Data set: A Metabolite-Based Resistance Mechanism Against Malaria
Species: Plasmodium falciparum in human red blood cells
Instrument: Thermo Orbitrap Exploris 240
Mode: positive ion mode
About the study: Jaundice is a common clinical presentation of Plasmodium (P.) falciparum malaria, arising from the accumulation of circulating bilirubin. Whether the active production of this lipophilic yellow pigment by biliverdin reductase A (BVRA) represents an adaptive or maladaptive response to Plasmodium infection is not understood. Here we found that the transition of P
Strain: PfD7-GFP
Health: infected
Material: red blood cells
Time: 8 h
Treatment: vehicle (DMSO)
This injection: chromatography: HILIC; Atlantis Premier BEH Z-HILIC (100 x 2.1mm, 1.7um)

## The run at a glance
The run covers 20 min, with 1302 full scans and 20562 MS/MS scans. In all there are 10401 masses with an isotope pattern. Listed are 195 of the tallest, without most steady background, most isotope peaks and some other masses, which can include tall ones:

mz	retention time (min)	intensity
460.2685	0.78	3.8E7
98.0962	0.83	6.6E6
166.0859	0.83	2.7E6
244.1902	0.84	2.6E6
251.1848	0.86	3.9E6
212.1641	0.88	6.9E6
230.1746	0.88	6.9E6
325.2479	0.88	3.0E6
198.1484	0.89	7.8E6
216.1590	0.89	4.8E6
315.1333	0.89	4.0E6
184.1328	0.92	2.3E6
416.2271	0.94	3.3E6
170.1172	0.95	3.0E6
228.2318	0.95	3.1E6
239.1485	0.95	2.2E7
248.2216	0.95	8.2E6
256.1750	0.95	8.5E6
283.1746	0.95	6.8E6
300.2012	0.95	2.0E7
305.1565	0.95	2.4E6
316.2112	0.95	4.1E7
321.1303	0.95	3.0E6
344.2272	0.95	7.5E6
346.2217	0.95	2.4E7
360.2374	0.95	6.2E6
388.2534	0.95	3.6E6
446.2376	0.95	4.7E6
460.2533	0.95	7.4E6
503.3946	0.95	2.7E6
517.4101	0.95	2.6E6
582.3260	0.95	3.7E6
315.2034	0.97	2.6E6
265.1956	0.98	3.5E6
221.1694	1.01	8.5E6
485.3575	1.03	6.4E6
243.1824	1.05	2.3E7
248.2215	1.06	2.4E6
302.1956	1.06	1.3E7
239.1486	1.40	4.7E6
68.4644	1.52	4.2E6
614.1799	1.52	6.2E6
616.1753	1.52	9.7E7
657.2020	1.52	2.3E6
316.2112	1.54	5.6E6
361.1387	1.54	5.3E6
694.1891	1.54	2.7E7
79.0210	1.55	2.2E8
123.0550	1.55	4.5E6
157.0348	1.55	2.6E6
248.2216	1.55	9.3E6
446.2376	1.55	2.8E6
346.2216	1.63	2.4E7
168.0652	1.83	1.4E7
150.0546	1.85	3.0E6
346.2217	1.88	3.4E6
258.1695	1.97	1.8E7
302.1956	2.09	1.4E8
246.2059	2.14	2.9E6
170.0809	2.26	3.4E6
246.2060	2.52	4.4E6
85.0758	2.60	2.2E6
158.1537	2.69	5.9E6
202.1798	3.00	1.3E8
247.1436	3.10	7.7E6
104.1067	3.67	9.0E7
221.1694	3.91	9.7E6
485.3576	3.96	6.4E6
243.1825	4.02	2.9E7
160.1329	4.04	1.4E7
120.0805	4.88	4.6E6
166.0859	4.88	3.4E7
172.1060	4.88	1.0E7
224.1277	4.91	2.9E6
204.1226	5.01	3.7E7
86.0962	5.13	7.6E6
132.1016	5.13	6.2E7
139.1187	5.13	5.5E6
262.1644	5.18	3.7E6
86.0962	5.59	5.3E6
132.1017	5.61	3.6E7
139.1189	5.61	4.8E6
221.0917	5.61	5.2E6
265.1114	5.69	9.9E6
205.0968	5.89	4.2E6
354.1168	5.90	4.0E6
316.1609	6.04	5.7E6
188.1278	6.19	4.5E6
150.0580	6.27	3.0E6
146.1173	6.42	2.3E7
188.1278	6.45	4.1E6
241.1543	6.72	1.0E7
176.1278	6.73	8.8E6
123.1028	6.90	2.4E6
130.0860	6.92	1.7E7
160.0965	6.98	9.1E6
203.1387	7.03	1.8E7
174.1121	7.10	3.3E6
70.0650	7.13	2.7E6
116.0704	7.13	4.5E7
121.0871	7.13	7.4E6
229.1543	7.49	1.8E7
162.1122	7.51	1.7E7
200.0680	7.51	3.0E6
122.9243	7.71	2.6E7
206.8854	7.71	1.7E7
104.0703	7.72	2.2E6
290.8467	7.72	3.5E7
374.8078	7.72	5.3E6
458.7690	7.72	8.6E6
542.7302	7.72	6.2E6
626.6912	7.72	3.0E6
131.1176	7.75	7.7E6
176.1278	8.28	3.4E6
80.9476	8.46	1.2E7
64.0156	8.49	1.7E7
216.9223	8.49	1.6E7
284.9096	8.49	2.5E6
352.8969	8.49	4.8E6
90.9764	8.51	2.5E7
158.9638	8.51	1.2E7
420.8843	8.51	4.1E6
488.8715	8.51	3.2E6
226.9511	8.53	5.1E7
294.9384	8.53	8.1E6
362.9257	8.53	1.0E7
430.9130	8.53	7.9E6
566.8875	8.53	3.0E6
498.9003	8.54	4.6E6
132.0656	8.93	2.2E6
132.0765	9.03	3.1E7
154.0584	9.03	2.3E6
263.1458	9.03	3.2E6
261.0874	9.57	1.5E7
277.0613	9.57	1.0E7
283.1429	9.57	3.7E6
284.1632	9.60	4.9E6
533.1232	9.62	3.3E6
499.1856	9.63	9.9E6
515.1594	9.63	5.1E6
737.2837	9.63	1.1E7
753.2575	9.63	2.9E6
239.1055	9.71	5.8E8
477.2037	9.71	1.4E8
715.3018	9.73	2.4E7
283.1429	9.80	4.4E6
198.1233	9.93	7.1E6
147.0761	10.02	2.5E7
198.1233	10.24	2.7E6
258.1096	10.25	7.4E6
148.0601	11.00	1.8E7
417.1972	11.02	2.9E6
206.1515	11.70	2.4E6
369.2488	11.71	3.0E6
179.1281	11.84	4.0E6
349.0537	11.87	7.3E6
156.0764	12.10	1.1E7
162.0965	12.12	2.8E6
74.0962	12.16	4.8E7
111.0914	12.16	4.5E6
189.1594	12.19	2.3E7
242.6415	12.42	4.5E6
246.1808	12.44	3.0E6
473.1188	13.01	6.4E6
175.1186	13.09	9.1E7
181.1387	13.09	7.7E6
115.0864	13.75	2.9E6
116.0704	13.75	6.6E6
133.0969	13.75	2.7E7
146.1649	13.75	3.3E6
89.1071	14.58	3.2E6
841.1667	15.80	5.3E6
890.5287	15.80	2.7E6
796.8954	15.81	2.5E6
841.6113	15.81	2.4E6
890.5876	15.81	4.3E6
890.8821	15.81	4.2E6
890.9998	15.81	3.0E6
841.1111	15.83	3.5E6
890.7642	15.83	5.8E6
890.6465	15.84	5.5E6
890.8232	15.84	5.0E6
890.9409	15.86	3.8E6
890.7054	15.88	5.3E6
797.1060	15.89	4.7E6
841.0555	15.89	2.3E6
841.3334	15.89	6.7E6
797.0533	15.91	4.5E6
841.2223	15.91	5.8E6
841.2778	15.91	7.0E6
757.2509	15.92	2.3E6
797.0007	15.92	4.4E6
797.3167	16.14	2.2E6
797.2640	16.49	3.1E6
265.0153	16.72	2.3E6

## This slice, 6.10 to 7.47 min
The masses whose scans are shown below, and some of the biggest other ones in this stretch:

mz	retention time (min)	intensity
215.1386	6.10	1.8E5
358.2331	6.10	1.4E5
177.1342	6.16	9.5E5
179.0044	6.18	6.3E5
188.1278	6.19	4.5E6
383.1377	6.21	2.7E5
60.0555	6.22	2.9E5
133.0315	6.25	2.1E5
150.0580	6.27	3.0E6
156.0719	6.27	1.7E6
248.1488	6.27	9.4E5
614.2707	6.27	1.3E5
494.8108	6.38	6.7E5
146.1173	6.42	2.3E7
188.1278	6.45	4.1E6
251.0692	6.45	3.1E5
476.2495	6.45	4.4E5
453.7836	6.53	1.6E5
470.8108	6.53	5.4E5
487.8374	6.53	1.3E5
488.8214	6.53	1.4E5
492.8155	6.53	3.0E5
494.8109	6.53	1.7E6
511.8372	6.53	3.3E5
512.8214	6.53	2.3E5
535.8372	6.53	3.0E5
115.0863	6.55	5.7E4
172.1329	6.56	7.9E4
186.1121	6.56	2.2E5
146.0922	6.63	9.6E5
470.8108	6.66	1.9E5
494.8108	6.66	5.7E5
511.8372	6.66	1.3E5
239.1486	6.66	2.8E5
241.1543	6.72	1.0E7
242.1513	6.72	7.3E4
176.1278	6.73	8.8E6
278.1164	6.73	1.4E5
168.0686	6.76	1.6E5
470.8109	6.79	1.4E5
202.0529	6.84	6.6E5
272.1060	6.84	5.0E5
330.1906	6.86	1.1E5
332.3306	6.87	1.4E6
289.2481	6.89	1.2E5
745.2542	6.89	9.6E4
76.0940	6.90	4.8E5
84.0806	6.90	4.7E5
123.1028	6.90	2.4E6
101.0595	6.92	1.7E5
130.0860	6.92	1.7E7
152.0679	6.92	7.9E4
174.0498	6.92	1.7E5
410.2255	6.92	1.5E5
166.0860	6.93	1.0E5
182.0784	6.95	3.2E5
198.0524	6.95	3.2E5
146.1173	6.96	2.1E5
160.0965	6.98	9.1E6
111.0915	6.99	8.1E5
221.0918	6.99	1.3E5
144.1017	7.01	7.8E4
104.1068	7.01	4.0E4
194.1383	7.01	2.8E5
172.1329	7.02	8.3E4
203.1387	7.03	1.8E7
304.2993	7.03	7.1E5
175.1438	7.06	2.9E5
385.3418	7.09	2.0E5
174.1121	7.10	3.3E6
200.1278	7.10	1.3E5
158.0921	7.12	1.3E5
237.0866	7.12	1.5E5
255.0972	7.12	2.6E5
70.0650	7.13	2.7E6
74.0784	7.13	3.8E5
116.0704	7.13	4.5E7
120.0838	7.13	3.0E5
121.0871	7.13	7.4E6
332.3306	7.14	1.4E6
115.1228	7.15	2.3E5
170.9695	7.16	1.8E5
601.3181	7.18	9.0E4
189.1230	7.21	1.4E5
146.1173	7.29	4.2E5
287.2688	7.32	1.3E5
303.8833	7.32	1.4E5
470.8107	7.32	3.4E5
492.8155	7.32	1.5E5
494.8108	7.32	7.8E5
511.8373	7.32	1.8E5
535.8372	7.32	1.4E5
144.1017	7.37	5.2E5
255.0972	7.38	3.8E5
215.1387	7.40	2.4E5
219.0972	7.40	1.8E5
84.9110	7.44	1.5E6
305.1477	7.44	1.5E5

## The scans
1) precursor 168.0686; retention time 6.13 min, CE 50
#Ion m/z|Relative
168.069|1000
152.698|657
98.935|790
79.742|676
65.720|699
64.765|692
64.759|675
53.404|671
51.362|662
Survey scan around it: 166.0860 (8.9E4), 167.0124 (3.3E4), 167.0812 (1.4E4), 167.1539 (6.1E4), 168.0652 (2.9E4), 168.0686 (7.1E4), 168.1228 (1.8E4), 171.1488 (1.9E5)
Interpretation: Ion formula probably C5H14NO3S+. This scan alone may not settle the call. Some main peaks are unassigned, so the spectrum may be mixed.

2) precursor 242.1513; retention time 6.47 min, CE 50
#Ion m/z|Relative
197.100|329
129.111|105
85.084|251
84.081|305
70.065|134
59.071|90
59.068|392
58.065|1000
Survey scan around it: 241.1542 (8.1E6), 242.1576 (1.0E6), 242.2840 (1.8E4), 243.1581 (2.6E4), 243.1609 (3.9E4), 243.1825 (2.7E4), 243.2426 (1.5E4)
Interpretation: By mass alone: 84.081 C5H10N+, 70.065 C4H8N+, 58.065 C3H8N+. No formula scored well. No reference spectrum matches. The spectrum may be mixed.

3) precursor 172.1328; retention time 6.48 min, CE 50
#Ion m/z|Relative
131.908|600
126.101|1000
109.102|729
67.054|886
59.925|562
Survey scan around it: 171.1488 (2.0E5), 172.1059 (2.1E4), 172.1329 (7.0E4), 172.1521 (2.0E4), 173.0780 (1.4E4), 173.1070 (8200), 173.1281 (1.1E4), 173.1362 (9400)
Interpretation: Composition C9H18NO2+; not identified further. Some main peaks are unassigned, so the spectrum may be mixed.

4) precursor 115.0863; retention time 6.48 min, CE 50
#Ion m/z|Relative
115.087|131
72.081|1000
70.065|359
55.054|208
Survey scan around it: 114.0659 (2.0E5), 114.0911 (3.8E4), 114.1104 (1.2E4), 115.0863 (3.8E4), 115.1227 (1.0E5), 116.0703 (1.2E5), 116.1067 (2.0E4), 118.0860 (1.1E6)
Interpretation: Likely formula C5H10N2O ([M+H]+, ion C5H11N2O+). Confidence 0.90. The spectrum may be mixed.
Assigned peaks: 55.054 C4H7+ (CH4N2O lost); 70.065 C4H8N+ (CH3NO lost); 72.081 C4H10N+ (HNCO lost); 115.087 C5H11N2O+ precursor

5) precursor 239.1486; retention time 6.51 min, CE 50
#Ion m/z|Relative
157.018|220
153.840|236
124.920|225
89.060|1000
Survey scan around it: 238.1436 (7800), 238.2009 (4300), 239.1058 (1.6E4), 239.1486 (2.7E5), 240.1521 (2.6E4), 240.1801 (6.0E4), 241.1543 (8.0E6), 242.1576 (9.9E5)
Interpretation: Ion formula probably C10H23O6+. Confidence 0.86.
Possible structures for C10H22O6 [M+H]+ (probability): pentaethylene glycol, OCCOCCOCCOCCOCCO 0.46; other 0.54
Assigned peaks: 89.060 C4H9O2+

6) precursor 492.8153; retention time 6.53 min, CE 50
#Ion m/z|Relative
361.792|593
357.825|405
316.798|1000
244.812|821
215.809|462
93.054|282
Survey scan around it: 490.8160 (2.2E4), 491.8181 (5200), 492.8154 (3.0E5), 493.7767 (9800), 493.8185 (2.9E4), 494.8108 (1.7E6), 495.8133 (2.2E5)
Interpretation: Likely inorganic or metal-containing ion. Confidence 0.65.

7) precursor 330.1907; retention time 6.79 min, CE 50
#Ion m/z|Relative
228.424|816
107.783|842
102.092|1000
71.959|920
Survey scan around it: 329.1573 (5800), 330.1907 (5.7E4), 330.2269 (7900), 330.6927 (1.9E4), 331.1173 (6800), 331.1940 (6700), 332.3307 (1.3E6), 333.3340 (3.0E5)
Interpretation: Ion formula probably C16H28NO6+. This scan alone may not settle the call. Some main peaks are unassigned, so the spectrum may be mixed.

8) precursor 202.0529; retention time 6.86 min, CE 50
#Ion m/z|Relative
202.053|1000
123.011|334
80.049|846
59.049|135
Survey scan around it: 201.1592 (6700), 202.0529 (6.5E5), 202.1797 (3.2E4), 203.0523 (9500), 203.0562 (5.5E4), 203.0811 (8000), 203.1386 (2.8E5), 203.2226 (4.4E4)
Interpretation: Composition C8H12NO3S+; not identified further. Confidence 1.00. Class: Pyridines and derivatives.
Possible structures for C8H11NO3S [M+H]+ (probability): 3-pyridin-1-ium-1-ylpropane-1-sulfonic acid, O=S(=O)([O-])CCC[n+]1ccccc1 0.15; other 0.85
Assigned peaks: 59.049 C3H7O+; 80.049 C5H6N+; 123.011 C3H7O3S+ (C5H5N lost); 202.053 C8H12NO3S+ precursor

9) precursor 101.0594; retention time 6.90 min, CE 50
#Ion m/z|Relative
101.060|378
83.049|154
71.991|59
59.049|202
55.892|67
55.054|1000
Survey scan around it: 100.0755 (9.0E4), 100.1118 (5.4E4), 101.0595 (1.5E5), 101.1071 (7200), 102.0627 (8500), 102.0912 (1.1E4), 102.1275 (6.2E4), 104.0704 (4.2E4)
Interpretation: Likely formula C5H8O2 ([M+H]+, ion C5H9O2+). Confidence 0.83.
Possible structures for C5H8O2 [M+H]+ (probability): 5-valerolactone, O=C1CCCCO1 0.43; Gamma-Valerolactone, CC1CCC(=O)O1 0.08; pent-2-enoic acid, CCC=CC(=O)O 0.03; other 0.46
Assigned peaks: 55.054 C4H7+ (CH2O2 lost); 59.049 C3H7O+ (C2H2O lost); 83.049 C5H7O+ (H2O lost); 101.060 C5H9O2+ precursor

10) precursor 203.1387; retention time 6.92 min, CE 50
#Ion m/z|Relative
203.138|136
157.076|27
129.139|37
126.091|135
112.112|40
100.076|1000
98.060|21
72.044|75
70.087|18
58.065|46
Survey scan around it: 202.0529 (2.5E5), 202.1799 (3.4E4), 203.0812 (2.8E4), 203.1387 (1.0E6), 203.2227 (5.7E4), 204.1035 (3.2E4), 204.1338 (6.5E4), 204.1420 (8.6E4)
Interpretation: Composition C9H19N2O3+; not identified further. Confidence 1.00.
Assigned peaks: 58.065 C3H8N+; 72.044 C3H6NO+; 100.076 C5H10NO+; 112.112 C7H14N+ (C2H5NO3 lost); 126.091 C7H12NO+ (C2H7NO2 lost); 203.138 C9H19N2O3+ precursor

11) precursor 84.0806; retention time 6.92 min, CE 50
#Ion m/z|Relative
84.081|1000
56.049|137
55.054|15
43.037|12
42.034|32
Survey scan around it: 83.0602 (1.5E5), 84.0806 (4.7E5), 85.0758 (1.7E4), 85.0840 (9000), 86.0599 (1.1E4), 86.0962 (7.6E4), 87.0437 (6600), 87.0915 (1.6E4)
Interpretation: Composition C5H10N+; not identified further. Confidence 1.00.
Assigned peaks: 42.034 C2H4N+ (C3H6 lost); 55.054 C4H7+ (CH3N lost); 56.049 C3H6N+ (C2H4 lost); 84.081 C5H10N+ precursor

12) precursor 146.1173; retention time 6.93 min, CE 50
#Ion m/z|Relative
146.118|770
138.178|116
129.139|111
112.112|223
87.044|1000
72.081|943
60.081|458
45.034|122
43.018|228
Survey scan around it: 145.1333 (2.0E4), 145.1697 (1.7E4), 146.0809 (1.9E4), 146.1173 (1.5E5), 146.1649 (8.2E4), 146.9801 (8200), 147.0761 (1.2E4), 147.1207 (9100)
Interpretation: Composition C7H16NO2+; not identified further. Confidence 1.00.
Assigned peaks: 43.018 C2H3O+; 45.034 C2H5O+; 60.081 C3H10N+ (C4H6O2 lost); 72.081 C4H10N+ (C3H6O2 lost); 87.044 C4H7O2+ (C3H9N lost); 146.118 C7H16NO2+ precursor

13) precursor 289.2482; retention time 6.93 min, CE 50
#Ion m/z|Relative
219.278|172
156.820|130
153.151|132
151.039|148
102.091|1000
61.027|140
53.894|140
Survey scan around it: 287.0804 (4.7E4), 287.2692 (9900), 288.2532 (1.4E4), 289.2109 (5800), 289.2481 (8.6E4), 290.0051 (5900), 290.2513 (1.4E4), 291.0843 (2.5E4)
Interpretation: By mass alone: 102.091 C5H12NO+. Tentative formulas, best first: C15H33N2O3+ 0.61. The first would be C15H32N2O3 as [M+H]+. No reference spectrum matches.

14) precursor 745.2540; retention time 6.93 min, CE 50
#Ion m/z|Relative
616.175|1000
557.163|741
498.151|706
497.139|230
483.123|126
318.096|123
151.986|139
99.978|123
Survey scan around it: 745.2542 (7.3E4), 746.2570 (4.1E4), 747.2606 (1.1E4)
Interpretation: Tentative formulas, best first: C44H39F2N2O5S+ 0.11. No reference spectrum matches.

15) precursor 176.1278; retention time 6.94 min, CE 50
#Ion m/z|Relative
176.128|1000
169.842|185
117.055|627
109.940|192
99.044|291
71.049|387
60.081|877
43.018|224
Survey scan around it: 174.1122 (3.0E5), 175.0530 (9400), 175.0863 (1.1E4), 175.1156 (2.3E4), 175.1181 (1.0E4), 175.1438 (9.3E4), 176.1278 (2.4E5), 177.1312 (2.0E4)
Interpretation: Composition C8H18NO3+; not identified further. Confidence 1.00.
Assigned peaks: 43.018 C2H3O+; 60.081 C3H10N+; 71.049 C4H7O+; 99.044 C5H7O2+; 117.055 C5H9O3+ (C3H9N lost); 176.128 C8H18NO3+ precursor

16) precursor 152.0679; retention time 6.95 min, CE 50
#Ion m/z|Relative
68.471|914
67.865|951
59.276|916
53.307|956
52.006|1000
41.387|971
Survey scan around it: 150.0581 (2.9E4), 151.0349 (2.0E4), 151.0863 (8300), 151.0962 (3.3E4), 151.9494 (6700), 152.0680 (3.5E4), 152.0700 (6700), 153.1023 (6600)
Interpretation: Composition C6H11NNaO2+; not identified further. This ion alone may not settle the call. Some main peaks are unassigned, so the spectrum may be mixed.

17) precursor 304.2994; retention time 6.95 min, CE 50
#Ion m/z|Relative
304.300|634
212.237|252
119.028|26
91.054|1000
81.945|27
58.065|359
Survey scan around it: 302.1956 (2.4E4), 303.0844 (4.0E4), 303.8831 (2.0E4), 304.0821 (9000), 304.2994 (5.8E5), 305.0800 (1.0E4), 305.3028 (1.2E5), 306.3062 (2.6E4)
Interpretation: Composition C21H38N+; not identified further. Confidence 1.00. Class: Benzene and substituted derivatives.
Assigned peaks: 58.065 C3H8N+; 91.054 C7H7+; 212.237 C14H30N+ (C7H8 lost); 304.300 C21H38N+ precursor

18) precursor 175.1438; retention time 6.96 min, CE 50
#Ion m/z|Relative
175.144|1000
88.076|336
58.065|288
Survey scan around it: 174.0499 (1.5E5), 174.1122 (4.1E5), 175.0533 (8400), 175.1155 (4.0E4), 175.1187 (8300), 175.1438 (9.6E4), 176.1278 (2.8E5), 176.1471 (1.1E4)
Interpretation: Composition C8H19N2O2+; not identified further. Confidence 0.99.
Assigned peaks: 58.065 C3H8N+; 88.076 C4H10NO+ (C4H9NO lost); 175.144 C8H19N2O2+ precursor

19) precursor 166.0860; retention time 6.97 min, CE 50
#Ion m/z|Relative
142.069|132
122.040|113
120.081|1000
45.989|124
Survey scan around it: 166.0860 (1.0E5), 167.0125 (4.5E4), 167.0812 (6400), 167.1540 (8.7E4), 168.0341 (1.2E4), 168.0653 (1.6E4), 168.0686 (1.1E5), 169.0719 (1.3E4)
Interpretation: Likely formula C9H11NO2 ([M+H]+, ion C9H12NO2+). Confidence 0.92.
Possible structures for C9H11NO2 [M+H]+ (probability): Phenylalanine, NC(Cc1ccccc1)C(=O)O 0.20; other 0.80
Assigned peaks: 120.081 C8H10N+ (CH2O2 lost)

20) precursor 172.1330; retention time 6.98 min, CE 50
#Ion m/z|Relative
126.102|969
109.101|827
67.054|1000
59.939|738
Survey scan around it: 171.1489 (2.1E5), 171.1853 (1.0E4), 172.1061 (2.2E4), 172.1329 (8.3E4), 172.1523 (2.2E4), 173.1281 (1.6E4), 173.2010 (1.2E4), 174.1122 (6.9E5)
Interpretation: Composition C9H18NO2+; not identified further. Confidence 0.99.
Assigned peaks: 67.054 C5H7+; 109.101 C8H13+ (CH5NO2 lost)

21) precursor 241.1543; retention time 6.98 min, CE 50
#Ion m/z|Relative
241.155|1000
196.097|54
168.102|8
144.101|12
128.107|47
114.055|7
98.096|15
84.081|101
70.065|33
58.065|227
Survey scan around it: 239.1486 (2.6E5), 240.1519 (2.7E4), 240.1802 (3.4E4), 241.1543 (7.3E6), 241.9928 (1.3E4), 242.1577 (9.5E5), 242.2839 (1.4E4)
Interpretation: Composition C12H21N2O3+; not identified further. Confidence 1.00.
Assigned peaks: 58.065 C3H8N+; 70.065 C4H8N+; 84.081 C5H10N+; 98.096 C6H12N+; 128.107 C7H14NO+; 144.101 C7H14NO2+ (C5H7NO lost); 196.097 C10H14NO3+ (C2H7N lost); 241.155 C12H21N2O3+ precursor

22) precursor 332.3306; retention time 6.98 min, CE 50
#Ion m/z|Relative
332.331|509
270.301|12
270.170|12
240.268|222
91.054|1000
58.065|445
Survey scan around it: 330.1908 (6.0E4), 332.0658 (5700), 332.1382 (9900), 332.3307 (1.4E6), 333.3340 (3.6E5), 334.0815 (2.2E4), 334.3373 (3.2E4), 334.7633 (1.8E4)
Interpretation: Composition C23H42N+; not identified further. Confidence 1.00.
Assigned peaks: 58.065 C3H8N+; 91.054 C7H7+; 240.268 C16H34N+ (C7H8 lost); 332.331 C23H42N+ precursor

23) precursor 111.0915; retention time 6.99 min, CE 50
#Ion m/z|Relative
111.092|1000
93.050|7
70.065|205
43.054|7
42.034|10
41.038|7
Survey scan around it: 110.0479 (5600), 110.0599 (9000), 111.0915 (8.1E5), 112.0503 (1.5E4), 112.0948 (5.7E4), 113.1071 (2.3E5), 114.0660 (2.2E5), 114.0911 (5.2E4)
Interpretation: Composition C6H11N2+; not identified further. Confidence 0.99.
Assigned peaks: 42.034 C2H4N+ (C4H7N lost); 70.065 C4H8N+ (C2H3N lost); 111.092 C6H11N2+ precursor

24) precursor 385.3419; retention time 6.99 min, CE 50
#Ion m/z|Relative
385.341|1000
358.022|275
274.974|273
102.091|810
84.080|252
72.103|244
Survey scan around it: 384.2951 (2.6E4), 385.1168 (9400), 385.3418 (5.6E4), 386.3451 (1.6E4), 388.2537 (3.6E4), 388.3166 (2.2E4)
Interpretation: Composition C22H45N2O3+; not identified further. Confidence 0.90.
Assigned peaks: 84.080 C5H10N+; 102.091 C5H12NO+; 385.341 C22H45N2O3+ precursor

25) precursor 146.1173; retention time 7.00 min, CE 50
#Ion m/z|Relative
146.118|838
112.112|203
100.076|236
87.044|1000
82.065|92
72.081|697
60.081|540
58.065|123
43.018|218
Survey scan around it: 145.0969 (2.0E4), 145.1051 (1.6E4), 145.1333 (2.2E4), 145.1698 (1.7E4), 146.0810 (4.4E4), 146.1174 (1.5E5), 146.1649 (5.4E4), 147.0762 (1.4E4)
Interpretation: Composition C7H16NO2+; not identified further. Confidence 1.00.
Assigned peaks: 43.018 C2H3O+; 58.065 C3H8N+ (C4H8O2 lost); 60.081 C3H10N+ (C4H6O2 lost); 72.081 C4H10N+ (C3H6O2 lost); 82.065 C5H8N+; 87.044 C4H7O2+ (C3H9N lost); 100.076 C5H10NO+ (C2H6O lost); 146.118 C7H16NO2+ precursor

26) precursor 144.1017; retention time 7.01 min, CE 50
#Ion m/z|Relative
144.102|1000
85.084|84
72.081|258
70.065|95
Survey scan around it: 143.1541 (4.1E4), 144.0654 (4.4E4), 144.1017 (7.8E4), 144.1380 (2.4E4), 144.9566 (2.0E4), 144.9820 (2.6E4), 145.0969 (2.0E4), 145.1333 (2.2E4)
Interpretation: Composition C7H14NO2+; not identified further. Confidence 1.00.
Assigned peaks: 70.065 C4H8N+ (C3H6O2 lost); 72.081 C4H10N+ (C3H4O2 lost); 144.102 C7H14NO2+ precursor

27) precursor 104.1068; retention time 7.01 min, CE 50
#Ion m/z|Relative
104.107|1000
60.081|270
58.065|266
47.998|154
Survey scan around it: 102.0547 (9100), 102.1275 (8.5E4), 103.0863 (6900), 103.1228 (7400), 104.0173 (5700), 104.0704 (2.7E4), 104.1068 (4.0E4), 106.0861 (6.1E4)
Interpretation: Composition C5H14NO+; not identified further. Confidence 1.00.
Assigned peaks: 58.065 C3H8N+ (C2H6O lost); 60.081 C3H10N+ (C2H4O lost); 104.107 C5H14NO+ precursor

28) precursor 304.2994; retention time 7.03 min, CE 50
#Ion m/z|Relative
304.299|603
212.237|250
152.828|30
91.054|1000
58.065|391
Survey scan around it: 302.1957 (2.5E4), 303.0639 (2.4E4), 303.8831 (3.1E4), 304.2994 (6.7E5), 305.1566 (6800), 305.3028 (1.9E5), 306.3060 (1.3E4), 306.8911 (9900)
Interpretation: [M]+ of C21H38N: Benzododecinium, CCCCCCCCCCCC[N+](C)(C)Cc1ccccc1, or an isomer much like it. Confidence 0.97.
Assigned peaks: 58.065 C3H8N+; 91.054 C7H7+; 212.237 C14H30N+ (C7H8 lost); 304.299 C21H38N+ precursor

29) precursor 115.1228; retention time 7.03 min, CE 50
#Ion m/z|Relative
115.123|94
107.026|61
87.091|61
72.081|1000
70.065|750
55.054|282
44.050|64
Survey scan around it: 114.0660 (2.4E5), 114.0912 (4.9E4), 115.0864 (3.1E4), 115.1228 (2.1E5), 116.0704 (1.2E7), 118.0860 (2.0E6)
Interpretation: Likely formula C6H14N2 ([M+H]+, ion C6H15N2+). Confidence 0.93.
Assigned peaks: 44.050 C2H6N+ (C4H9N lost); 55.054 C4H7+ (C2H8N2 lost); 70.065 C4H8N+ (C2H7N lost); 72.081 C4H10N+ (C2H5N lost); 87.091 C4H11N2+ (C2H4 lost); 115.123 C6H15N2+ precursor

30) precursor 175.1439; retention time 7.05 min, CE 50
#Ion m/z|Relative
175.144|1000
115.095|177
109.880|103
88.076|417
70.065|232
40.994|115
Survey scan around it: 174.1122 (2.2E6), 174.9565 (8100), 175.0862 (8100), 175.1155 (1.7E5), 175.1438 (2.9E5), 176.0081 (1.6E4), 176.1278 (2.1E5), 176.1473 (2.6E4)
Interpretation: Composition C8H19N2O2+; not identified further. Confidence 0.99.
Assigned peaks: 70.065 C4H8N+; 88.076 C4H10NO+ (C4H9NO lost); 175.144 C8H19N2O2+ precursor

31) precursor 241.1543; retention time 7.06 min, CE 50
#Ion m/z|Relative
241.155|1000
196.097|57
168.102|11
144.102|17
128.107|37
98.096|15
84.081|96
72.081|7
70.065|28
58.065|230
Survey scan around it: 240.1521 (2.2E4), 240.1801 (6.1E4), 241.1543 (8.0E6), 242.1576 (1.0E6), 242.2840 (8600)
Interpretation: Composition C12H21N2O3+; not identified further. Confidence 1.00. Class: Carboxylic acids and derivatives.
Assigned peaks: 58.065 C3H8N+; 70.065 C4H8N+; 84.081 C5H10N+; 98.096 C6H12N+; 128.107 C7H14NO+; 144.102 C7H14NO2+ (C5H7NO lost); 168.102 C9H14NO2+ (C3H7NO lost); 196.097 C10H14NO3+ (C2H7N lost); 241.155 C12H21N2O3+ precursor

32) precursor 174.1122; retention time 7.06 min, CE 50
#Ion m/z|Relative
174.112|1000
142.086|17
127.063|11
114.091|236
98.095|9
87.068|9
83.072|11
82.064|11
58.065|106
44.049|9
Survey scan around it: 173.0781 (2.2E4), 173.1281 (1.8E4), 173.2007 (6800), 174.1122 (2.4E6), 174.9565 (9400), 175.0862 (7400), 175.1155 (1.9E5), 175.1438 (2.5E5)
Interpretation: Composition C8H16NO3+; not identified further. Confidence 1.00.
Possible structures for C8H16NO3 [M]+ (probability): COC(=O)C1CC(O)C[N+]1(C)C (in silico) 0.12; COC(=O)C1C(O)CC[N+]1(C)C (in silico) 0.07; other 0.81
Assigned peaks: 58.065 C3H8N+; 82.064 C5H8N+ (C3H8O3 lost); 114.091 C6H12NO+ (C2H4O2 lost); 142.086 C7H12NO2+ (CH4O lost); 174.112 C8H16NO3+ precursor

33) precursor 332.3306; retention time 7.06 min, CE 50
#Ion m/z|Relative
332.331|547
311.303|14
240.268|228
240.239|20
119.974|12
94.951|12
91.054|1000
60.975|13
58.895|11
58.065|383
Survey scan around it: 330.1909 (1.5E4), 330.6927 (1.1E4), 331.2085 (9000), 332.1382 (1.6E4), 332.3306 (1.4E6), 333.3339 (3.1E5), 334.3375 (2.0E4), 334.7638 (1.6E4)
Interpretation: Composition C23H42N+; not identified further. Confidence 1.00.
Assigned peaks: 58.065 C3H8N+; 91.054 C7H7+; 240.268 C16H34N+ (C7H8 lost); 332.331 C23H42N+ precursor

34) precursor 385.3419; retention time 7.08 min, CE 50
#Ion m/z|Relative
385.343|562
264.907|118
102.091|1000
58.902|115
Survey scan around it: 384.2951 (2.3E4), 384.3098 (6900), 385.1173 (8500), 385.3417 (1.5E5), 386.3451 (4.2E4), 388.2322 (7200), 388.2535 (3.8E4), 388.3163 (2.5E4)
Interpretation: Ion formula probably C22H45N2O3+. This scan alone may not settle the call. Confidence 0.89.
Assigned peaks: 102.091 C5H12NO+; 385.343 C22H45N2O3+ precursor

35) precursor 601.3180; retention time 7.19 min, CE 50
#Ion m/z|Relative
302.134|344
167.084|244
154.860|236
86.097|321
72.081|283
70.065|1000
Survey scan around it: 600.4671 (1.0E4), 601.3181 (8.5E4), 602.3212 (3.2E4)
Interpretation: Composition C26H45N6O10+; not identified further. Confidence 1.00.
Assigned peaks: 70.065 C4H8N+; 72.081 C4H10N+; 86.097 C5H12N+; 302.134 C12H20N3O6+

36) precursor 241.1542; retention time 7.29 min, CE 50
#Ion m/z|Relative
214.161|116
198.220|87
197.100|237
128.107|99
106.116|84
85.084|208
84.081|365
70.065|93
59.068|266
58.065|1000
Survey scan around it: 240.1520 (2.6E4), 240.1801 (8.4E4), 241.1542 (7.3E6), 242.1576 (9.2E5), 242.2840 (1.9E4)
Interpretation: Composition C12H21N2O3+; not identified further. Confidence 0.99.
Possible structures for C12H17NO3 [M+NH4]+ (probability): Ethamivan, CCN(CC)C(=O)c1ccc(O)c(OC)c1 0.15; other 0.85
Assigned peaks: 58.065 C3H8N+; 70.065 C4H8N+; 84.081 C5H10N+; 128.107 C7H14NO+

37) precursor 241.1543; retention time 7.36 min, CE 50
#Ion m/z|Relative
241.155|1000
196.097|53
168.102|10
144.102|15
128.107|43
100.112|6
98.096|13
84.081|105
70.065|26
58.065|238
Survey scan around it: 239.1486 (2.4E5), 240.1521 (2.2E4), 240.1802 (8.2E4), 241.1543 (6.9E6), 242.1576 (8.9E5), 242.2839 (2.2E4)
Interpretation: Composition C12H21N2O3+; not identified further. Confidence 1.00.
Assigned peaks: 58.065 C3H8N+; 70.065 C4H8N+; 84.081 C5H10N+; 98.096 C6H12N+; 128.107 C7H14NO+; 144.102 C7H14NO2+ (C5H7NO lost); 168.102 C9H14NO2+ (C3H7NO lost); 196.097 C10H14NO3+ (C2H7N lost); 241.155 C12H21N2O3+ precursor

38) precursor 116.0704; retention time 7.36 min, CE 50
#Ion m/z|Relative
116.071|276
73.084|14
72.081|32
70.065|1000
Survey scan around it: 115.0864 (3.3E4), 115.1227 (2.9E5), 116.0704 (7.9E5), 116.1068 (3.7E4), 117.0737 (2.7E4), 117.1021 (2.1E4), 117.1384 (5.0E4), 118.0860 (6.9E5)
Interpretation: [M+H]+ of C5H9NO2: Proline, O=C(O)C1CCCN1. Confidence 0.96.
Possible structures for C5H9NO2 [M+H]+ (probability): Proline, O=C(O)C1CCCN1 0.96; other 0.04
Assigned peaks: 70.065 C4H8N+ pyrrolinium (proline/pyrrolidine immonium); 116.071 C5H10NO2+ precursor

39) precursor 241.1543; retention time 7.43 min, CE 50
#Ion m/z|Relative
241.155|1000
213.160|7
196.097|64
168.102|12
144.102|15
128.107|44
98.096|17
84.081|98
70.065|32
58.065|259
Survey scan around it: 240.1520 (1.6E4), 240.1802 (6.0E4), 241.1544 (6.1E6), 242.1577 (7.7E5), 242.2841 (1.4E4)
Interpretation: Composition C12H21N2O3+; not identified further. Confidence 1.00.
Assigned peaks: 58.065 C3H8N+; 70.065 C4H8N+; 84.081 C5H10N+; 98.096 C6H12N+; 128.107 C7H14NO+; 144.102 C7H14NO2+ (C5H7NO lost); 168.102 C9H14NO2+ (C3H7NO lost); 196.097 C10H14NO3+ (C2H7N lost); 241.155 C12H21N2O3+ precursor

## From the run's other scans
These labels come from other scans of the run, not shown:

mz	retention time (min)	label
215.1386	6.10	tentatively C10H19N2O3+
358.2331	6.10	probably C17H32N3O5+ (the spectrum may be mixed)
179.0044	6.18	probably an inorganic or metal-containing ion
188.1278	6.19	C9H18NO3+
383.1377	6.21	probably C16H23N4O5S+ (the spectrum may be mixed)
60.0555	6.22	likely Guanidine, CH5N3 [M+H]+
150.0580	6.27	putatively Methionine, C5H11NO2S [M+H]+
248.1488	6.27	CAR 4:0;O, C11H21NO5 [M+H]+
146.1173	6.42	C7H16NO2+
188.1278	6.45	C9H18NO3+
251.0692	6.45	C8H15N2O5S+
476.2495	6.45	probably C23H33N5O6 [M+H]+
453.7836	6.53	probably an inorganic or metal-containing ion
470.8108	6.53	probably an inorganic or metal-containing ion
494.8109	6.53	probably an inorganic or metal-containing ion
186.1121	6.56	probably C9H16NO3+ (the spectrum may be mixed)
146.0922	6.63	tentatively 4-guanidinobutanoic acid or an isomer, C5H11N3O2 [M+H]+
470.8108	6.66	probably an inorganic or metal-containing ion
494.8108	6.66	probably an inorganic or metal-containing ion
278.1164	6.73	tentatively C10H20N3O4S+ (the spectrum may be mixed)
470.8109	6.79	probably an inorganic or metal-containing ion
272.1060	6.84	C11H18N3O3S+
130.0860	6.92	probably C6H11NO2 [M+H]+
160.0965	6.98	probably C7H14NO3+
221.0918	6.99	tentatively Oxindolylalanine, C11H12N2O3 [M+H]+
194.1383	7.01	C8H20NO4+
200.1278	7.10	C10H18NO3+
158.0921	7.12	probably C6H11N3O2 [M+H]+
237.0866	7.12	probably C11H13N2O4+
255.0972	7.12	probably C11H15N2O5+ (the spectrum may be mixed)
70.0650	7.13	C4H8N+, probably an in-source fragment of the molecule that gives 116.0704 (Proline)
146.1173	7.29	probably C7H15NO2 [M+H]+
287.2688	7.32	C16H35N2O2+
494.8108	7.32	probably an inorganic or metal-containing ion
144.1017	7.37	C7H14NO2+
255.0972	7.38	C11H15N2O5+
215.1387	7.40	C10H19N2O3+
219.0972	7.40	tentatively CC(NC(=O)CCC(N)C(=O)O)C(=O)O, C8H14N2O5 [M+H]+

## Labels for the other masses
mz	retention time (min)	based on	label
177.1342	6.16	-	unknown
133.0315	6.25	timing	probably [M+H-NH3]+ of the molecule that gives 150.0580 (putatively Methionine)
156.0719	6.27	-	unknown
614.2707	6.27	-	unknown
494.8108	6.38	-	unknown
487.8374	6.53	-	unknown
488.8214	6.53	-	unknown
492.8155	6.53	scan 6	probably an inorganic or metal-containing ion
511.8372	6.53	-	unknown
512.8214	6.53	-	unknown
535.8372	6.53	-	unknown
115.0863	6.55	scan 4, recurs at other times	probably C5H10N2O [M+H]+ (the spectrum may be mixed) (perhaps background, or a peak's tail)
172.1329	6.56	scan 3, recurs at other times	probably C9H18NO2+ (the spectrum may be mixed) (perhaps background, or a peak's tail)
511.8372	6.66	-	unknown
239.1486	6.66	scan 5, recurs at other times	tentatively C10H23O6+ (perhaps background, or a peak's tail)
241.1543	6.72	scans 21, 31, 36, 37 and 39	C12H21N2O3+
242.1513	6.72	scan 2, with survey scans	probably an isotope peak of 241.1543
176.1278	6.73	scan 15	C8H18NO3+
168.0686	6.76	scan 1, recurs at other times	tentatively C5H14NO3S+ (the spectrum may be mixed) (perhaps background, or a peak's tail)
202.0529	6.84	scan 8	C8H12NO3S+
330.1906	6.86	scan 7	tentatively C16H28NO6+ (the spectrum may be mixed)
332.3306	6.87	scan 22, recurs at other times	C23H42N+ (perhaps background, or a peak's tail)
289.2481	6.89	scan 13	unknown
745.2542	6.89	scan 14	unknown
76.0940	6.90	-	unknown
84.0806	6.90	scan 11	C5H10N+
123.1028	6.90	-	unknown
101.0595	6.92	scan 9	probably C5H8O2 [M+H]+
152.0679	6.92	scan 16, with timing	probably [M+Na]+ of the molecule that gives 130.0860 (C6H11NO2)
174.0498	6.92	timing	probably [M+2Na-H]+ of the molecule that gives 130.0860 (C6H11NO2)
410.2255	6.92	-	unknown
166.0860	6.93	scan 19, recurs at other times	probably C9H11NO2 [M+H]+ (perhaps background, or a peak's tail)
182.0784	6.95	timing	probably [M+Na]+ of the molecule that gives 160.0965 (C7H13NO3)
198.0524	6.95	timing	probably [M+K]+ of the molecule that gives 160.0965 (C7H13NO3)
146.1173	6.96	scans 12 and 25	C7H16NO2+
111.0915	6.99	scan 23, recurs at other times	C6H11N2+ (perhaps background, or a peak's tail)
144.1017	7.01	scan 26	C7H14NO2+
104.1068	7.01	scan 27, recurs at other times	C5H14NO+ (perhaps background, or a peak's tail)
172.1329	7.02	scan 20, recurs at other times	C9H18NO2+ (perhaps background, or a peak's tail)
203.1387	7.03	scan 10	C9H19N2O3+
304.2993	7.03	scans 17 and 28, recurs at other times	Benzododecinium or an isomer, C21H38N [M]+, usually a lab contaminant (perhaps background, or a peak's tail)
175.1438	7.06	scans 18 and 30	C8H19N2O2+
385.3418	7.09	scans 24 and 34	C22H45N2O3+
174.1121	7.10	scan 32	C8H16NO3+
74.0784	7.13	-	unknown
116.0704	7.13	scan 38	Proline, C5H9NO2 [M+H]+
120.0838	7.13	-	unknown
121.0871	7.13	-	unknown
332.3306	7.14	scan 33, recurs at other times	C23H42N+ (perhaps background, or a peak's tail)
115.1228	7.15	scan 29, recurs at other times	probably C6H14N2 [M+H]+ (perhaps background, or a peak's tail)
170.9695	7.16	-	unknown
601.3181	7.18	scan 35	C26H45N6O10+
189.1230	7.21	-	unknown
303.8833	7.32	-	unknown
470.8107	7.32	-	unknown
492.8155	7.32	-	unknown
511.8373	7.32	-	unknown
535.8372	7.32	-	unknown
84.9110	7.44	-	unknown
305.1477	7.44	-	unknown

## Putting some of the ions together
- At 6.27 min, 2 masses probably come from one molecule, putatively Methionine (C5H11NO2S): 150.0580 [M+H]+ and 133.0315 [M+H-NH3]+.
- At 6.92 min, 3 masses probably come from one molecule, C6H11NO2: 130.0860 [M+H]+, 152.0679 [M+Na]+ and 174.0498 [M+2Na-H]+.
- At 6.98 min, 3 masses probably come from one molecule, C7H13NO3: 160.0965 [M+H]+, 182.0784 [M+Na]+ and 198.0524 [M+K]+.
- At 7.13 min, 2 masses probably come from one molecule, Proline (C5H9NO2): 116.0704 [M+H]+ and 70.0650 fragment.